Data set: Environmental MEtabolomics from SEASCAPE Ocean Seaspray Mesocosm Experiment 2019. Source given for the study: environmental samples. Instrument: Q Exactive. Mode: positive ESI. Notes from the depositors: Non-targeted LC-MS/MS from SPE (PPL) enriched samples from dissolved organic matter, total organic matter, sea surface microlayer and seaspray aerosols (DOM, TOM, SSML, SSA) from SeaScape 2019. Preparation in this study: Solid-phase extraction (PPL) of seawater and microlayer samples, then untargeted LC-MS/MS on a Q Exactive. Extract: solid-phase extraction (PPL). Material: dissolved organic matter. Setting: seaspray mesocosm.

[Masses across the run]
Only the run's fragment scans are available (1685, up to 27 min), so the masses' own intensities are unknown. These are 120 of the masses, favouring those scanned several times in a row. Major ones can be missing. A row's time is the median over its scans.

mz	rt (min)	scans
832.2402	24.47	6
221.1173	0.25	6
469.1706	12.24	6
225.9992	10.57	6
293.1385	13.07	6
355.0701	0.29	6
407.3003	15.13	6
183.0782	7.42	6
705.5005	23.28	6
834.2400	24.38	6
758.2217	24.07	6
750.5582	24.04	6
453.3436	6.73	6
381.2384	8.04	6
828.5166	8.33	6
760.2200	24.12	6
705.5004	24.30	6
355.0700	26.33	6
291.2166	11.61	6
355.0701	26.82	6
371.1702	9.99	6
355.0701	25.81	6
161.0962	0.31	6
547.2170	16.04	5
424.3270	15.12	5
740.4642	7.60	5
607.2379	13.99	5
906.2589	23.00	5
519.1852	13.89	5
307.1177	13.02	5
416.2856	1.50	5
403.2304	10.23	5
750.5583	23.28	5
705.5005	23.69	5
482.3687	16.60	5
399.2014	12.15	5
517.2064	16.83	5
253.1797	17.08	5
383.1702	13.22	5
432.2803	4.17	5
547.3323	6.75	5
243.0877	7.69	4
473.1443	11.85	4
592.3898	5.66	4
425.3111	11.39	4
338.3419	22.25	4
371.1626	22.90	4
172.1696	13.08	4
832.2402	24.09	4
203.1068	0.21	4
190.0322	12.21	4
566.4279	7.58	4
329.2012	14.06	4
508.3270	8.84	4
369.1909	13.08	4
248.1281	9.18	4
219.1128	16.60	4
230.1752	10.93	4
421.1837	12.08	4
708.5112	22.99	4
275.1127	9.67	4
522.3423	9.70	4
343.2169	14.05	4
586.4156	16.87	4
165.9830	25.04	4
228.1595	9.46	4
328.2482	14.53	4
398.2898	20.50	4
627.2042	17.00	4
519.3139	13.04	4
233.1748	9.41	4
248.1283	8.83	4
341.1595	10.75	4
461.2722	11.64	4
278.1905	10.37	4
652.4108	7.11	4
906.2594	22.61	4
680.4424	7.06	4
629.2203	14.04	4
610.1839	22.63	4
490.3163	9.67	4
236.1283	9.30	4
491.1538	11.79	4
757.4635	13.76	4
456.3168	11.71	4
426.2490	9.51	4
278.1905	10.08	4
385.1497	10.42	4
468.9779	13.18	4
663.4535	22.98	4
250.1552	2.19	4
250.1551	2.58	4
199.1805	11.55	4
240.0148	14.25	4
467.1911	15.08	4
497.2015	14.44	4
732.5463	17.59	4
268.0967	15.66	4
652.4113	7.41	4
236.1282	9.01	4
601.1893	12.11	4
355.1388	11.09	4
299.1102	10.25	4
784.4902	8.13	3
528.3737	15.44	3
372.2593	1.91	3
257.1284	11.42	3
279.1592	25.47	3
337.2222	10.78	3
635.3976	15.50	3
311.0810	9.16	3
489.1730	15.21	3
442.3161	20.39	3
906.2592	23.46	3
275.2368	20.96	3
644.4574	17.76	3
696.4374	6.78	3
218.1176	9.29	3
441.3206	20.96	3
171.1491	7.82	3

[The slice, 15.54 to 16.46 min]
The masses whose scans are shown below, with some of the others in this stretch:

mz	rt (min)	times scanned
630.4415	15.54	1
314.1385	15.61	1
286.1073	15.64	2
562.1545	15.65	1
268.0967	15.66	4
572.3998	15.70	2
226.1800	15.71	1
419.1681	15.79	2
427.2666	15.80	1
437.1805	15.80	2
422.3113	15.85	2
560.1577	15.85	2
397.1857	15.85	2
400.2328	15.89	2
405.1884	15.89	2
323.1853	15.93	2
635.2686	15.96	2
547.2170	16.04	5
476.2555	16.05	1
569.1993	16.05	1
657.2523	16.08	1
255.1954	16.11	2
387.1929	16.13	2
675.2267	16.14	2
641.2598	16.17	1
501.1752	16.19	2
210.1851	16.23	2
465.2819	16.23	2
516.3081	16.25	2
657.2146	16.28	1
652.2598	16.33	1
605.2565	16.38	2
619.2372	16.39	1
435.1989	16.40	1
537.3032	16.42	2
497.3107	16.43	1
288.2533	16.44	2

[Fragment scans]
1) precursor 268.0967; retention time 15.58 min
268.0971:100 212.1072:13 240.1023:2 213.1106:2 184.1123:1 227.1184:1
Mass differences fit CO to 240.1023. Fragments: 240.1023 C15H14NO2+, 212.1072 C14H14NO+, 184.1123 C13H14N+. The ion is C16H14NO3+. Class: Coumarins and derivatives.

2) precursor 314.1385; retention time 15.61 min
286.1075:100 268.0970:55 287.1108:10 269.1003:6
Mass differences fit C2H4 to 286.1075, C2H6O to 268.0970. Assigned product ions: 286.1075 C16H16NO4+, 268.0970 C16H14NO3+. Likely Coumarin 314, CCOC(=O)c1cc2cc3c4c(c2oc1=O)CCCN4CCC3 (C18H19NO4, [M+H]+). Class: Coumarins and derivatives.
Possible structures for C18H19NO4 [M+H]+ (probability): Coumarin 314, CCOC(=O)c1cc2cc3c4c(c2oc1=O)CCCN4CCC3 86%; other 14%

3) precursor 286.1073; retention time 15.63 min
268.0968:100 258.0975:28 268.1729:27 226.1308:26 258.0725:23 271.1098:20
Mass differences fit H2O to 268.0968. Tentatively Coumarin 343, O=C(O)c1cc2cc3c4c(c2oc1=O)CCCN4CCC3 (C16H15NO4, [M+H]+).

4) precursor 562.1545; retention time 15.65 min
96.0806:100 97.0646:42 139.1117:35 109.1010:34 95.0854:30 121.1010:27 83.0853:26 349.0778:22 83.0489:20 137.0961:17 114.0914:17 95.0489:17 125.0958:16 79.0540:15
Small ions: 139.1117 C9H15O+, 109.1010 C8H13+, 97.0646 C6H9O+, 96.0806 C6H10N+, 95.0854 C7H11+.

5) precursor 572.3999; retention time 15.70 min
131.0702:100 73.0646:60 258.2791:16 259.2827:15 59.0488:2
Peaks explained: 258.2791 C16H36NO+, 131.0702 C6H11O3+, 73.0646 C4H9O+. Likely formula C27H54O11 ([M+NH4]+, ion C27H58NO11+).
Possible structures for C27H54O11 [M+NH4]+ (probability): CCCCCCCOCCOCCOCCOCCOCCOCCOCCOCCOCCC(=O)OC 25%; other 75%

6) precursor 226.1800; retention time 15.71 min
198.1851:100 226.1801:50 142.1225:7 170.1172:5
Mass differences fit CO to 198.1851. Assigned product ions: 198.1851 C12H24NO+, 170.1172 C9H16NO2+, 142.1225 C8H16NO+. [M+H-H2O]+ of C13H25NO3; a weak lead is 5-(dibutylamino)-5-oxopentanoic acid, CCCCN(CCCC)C(=O)CCCC(=O)O or something close to it. Class: Fatty Acyls.
Possible structures for C13H25NO3 [M+H-H2O]+ (probability): 5-(dibutylamino)-5-oxopentanoic acid, CCCCN(CCCC)C(=O)CCCC(=O)O 33%; 5-[bis(2-methylpropyl)amino]-5-oxopentanoic acid, CC(C)CN(CC(C)C)C(=O)CCCC(=O)O 6%; other 61%

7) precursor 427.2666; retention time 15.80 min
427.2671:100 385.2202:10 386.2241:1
Mass differences fit C3H6 to 385.2202. Likely formula C21H40O7 ([M+Na]+, ion C21H40NaO7+). Another ion of the same compound would help confirm this.

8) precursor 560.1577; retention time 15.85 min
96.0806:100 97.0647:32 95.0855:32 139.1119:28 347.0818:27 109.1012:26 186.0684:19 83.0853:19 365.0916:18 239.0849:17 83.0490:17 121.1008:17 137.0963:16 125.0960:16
Small ions: 139.1119 C9H15O+, 109.1012 C8H13+, 97.0647 C6H9O+, 96.0806 C6H10N+, 95.0855 C7H11+.

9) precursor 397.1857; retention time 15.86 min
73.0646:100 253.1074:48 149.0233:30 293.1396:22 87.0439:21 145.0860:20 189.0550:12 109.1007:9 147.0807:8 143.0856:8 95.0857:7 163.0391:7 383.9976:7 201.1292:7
Peaks explained: 253.1074 C13H17O5+, 73.0646 C4H9O+. Likely formula C20H28O8 ([M+H]+, ion C20H29O8+).

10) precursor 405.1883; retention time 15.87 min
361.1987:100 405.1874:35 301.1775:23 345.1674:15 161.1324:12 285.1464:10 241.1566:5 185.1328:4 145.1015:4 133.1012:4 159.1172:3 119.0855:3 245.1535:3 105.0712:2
Assigned ions: 361.1987 C19H30NaO5+, 345.1674 C18H26NaO5+, 301.1775 C17H26NaO3+, 161.1324 C12H17+. Likely formula C20H30O7 ([M+Na]+, ion C20H30NaO7+).

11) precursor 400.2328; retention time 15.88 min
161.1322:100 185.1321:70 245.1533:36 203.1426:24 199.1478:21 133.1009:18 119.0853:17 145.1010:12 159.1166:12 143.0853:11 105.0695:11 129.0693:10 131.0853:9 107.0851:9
Appears at about the same time as scan 10, and the two masses fit one molecule, C20H30O7, as [M+Na]+ there and [M+NH4]+ here. So this ion is probably C20H34NO7+.

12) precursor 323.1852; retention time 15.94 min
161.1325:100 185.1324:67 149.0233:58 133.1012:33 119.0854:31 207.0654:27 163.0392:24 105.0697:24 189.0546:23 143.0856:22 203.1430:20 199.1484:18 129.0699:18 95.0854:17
Mass differences fit C6H10O5 to 161.1325. Likely formula C18H26O5 ([M+H]+, ion C18H27O5+).

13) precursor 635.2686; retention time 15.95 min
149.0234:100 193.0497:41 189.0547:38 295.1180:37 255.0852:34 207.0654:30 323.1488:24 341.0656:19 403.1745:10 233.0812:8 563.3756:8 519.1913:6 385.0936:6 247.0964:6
Likely formula C32H42O13 ([M+H]+, ion C32H43O13+). Another ion of the same compound would help confirm this.

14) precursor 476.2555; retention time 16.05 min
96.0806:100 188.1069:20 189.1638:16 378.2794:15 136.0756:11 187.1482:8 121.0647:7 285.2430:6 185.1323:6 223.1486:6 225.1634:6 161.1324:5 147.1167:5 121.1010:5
Mass differences fit H3PO4 to 378.2794. Small ions: 161.1324 C12H17+, 147.1167 C11H15+, 136.0756 C8H10NO+, 121.0647 C8H9O+, 96.0806 C6H10N+. Ranked ion formulas (unconfirmed): C26H39NO5P+, score 0.26.

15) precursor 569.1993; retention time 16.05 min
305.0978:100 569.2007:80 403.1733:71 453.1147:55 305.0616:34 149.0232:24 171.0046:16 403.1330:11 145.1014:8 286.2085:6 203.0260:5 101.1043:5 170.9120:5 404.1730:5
Assigned product ions: 453.1147 C22H22NaO9+, 149.0232 C8H5O3+. Likely formula C28H34O11 ([M+Na]+, ion C28H34NaO11+). Class: Carboxylic acids and derivatives.

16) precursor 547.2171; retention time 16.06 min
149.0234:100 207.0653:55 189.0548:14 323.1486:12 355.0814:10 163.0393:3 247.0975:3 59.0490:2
Comes out with scan 15, and together they fit one molecule, C28H34O11, as [M+Na]+ there and [M+H]+ here. That would make the ion C28H35O11+.

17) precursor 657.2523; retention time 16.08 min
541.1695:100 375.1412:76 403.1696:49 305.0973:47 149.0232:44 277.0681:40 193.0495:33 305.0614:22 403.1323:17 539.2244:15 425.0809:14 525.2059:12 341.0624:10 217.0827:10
Likely formula C32H42O13 ([M+Na]+, ion C32H42NaO13+).

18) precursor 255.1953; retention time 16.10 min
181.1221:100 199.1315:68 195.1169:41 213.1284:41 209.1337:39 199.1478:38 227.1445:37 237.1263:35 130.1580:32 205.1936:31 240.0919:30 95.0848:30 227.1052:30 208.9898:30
Mass differences fit C4H8 to 199.1315. The ion is C15H27O3+. This scan alone may not settle the call.

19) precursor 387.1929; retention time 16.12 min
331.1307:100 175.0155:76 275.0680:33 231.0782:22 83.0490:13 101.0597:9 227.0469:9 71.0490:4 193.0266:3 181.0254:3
Mass differences fit C4H8 to 331.1307. Small ions: 101.0597 C5H9O2+, 83.0490 C5H7O+. Ranked ion formulas (unconfirmed): C19H32O6P+, score 0.62; C24H28NaO3+, score 0.11. The first would be C19H31O6P as [M+H]+.

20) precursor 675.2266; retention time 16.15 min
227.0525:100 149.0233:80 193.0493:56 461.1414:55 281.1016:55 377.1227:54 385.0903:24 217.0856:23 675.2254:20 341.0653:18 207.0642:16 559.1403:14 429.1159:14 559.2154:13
Likely formula C31H40O15 ([M+Na]+, ion C31H40NaO15+). This scan alone may not settle the call.

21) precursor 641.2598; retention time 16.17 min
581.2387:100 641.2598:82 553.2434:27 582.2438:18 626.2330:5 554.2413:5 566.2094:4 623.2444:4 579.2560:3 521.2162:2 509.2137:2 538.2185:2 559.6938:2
Mass differences fit C2H4O2 to 581.2387. Assigned ions: 581.2387 C33H33N4O6+, 553.2434 C32H33N4O5+. Likely formula C35H36N4O8 ([M+H]+, ion C35H37N4O8+). Class: Tetrapyrroles and derivatives.

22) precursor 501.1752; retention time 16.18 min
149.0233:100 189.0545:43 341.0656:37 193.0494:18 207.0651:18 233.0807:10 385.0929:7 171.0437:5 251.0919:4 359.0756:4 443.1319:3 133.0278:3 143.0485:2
Peaks explained: 341.0656 C18H13O7+, 233.0807 C13H13O4+, 207.0651 C11H11O4+, 193.0494 C10H9O4+, 189.0545 C11H9O3+, 149.0233 C8H5O3+. The ion is C26H29O10+.

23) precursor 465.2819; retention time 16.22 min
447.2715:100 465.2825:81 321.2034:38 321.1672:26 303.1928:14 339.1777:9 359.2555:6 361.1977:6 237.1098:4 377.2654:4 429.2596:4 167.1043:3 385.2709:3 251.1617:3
Assigned ions: 447.2715 C24H40NaO6+, 359.2555 C21H36NaO3+, 339.1777 C16H28NaO6+, 321.2034 C17H30NaO4+, 321.1672 C16H26NaO5+, 303.1928 C17H28NaO3+. Likely formula C24H42O7 ([M+Na]+, ion C24H42NaO7+).

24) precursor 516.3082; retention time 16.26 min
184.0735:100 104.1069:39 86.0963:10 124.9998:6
Lipid: LPC 18:4 (C26H46NO7P, [M+H]+). Double-bond position and branching are not determined.

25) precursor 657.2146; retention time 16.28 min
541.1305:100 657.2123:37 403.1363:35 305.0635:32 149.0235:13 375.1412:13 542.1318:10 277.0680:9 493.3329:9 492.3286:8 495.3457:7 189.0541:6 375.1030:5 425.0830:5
Fragment formulas: 541.1305 C25H26NaO12+, 403.1363 C19H24NaO8+. Likely formula C31H38O14 ([M+Na]+, ion C31H38NaO14+).

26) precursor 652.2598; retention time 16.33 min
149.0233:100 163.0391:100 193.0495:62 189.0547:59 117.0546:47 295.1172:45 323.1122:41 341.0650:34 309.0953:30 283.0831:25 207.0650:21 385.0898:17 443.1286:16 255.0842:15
Elutes with scan 25, and together they fit one molecule, C31H38O14, as [M+Na]+ there and [M+NH4]+ here. That would make the ion C31H42NO14+.

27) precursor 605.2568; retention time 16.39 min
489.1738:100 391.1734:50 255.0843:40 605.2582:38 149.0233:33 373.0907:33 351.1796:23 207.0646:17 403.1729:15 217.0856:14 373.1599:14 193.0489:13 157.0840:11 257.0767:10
Assigned product ions: 489.1738 C23H30NaO10+, 255.0843 C10H16NaO6+, 149.0233 C8H5O3+. Likely formula C29H42O12 ([M+Na]+, ion C29H42NaO12+).

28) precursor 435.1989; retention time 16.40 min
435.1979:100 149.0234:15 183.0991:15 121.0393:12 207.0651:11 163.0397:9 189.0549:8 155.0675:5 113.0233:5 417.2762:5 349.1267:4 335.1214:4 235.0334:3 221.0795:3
Fragment formulas: 207.0651 C11H11O4+, 183.0991 C8H16NaO3+, 149.0234 C8H5O3+. Likely formula C21H32O8 ([M+Na]+, ion C21H32NaO8+). Class: Benzene and substituted derivatives.

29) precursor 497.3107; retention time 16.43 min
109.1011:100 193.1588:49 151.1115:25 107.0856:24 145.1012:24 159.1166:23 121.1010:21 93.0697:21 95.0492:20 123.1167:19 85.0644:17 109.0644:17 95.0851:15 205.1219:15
Fragments: 193.1588 C13H21O+, 151.1115 C10H15O+, 109.1011 C8H13+, 107.0856 C8H11+. The ion is C27H45O8+.

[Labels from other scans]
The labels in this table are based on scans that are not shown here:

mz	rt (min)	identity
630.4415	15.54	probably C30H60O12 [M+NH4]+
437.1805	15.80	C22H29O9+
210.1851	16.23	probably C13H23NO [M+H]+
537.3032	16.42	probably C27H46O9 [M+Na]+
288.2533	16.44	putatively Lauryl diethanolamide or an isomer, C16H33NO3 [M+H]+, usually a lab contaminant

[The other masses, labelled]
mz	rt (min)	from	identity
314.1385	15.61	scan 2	likely Coumarin 314, C18H19NO4 [M+H]+, usually a lab contaminant
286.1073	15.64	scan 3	tentatively Coumarin 343, C16H15NO4 [M+H]+, usually a lab contaminant
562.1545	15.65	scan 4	no label
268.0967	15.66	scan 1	C16H14NO3+
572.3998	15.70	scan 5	probably C27H54O11 [M+NH4]+
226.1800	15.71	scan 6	tentatively 5-(dibutylamino)-5-oxopentanoic acid or an isomer, C13H25NO3 [M+H-H2O]+
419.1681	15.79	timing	probably [M+Na]+ of the molecule that gives 397.1857 (C20H28O8)
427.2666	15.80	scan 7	probably C21H40O7 [M+Na]+
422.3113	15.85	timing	probably [M+NH4]+ of the molecule that gives 427.2666 (C21H40O7)
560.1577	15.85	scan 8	no label
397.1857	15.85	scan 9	probably C20H28O8 [M+H]+
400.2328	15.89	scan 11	probably C20H30O7 [M+NH4]+
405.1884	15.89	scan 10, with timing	probably [M+Na]+ of the molecule that gives 400.2328 (C20H30O7)
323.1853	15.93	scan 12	probably C18H26O5 [M+H]+
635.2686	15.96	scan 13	probably C32H42O13 [M+H]+
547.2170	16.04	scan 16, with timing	probably [M+H]+ of the molecule that gives 569.1993 (C28H34O11)
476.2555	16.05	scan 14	no label
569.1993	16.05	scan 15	probably C28H34O11 [M+Na]+
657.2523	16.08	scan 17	probably C32H42O13 [M+Na]+
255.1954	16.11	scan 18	probably C15H27O3+
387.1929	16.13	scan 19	no label
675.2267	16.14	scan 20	probably C31H40O15 [M+Na]+
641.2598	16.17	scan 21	probably C35H36N4O8 [M+H]+
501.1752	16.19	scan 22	C26H29O10+
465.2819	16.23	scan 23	probably C24H42O7 [M+Na]+
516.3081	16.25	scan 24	LPC 18:4, C26H46NO7P [M+H]+
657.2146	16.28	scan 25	probably C31H38O14 [M+Na]+
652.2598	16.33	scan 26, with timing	probably [M+NH4]+ of the molecule that gives 657.2146 (C31H38O14)
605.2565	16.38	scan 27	probably C29H42O12 [M+Na]+
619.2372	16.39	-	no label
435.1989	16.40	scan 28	probably C21H32O8 [M+Na]+
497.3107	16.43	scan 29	C27H45O8+

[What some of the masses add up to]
- At 15.80 min, 2 masses probably come from one molecule, C21H40O7: 427.2666 [M+Na]+ and 422.3113 [M+NH4]+.
- At 15.85 min, 2 masses probably come from one molecule, C20H28O8: 397.1857 [M+H]+ and 419.1681 [M+Na]+.
- At 15.89 min, 2 masses probably come from one molecule, C20H30O7: 400.2328 [M+NH4]+ and 405.1884 [M+Na]+.
- At 16.05 min, 2 masses probably come from one molecule, C28H34O11: 569.1993 [M+Na]+ and 547.2170 [M+H]+.
- At 16.28 min, 2 masses probably come from one molecule, C31H38O14: 657.2146 [M+Na]+ and 652.2598 [M+NH4]+.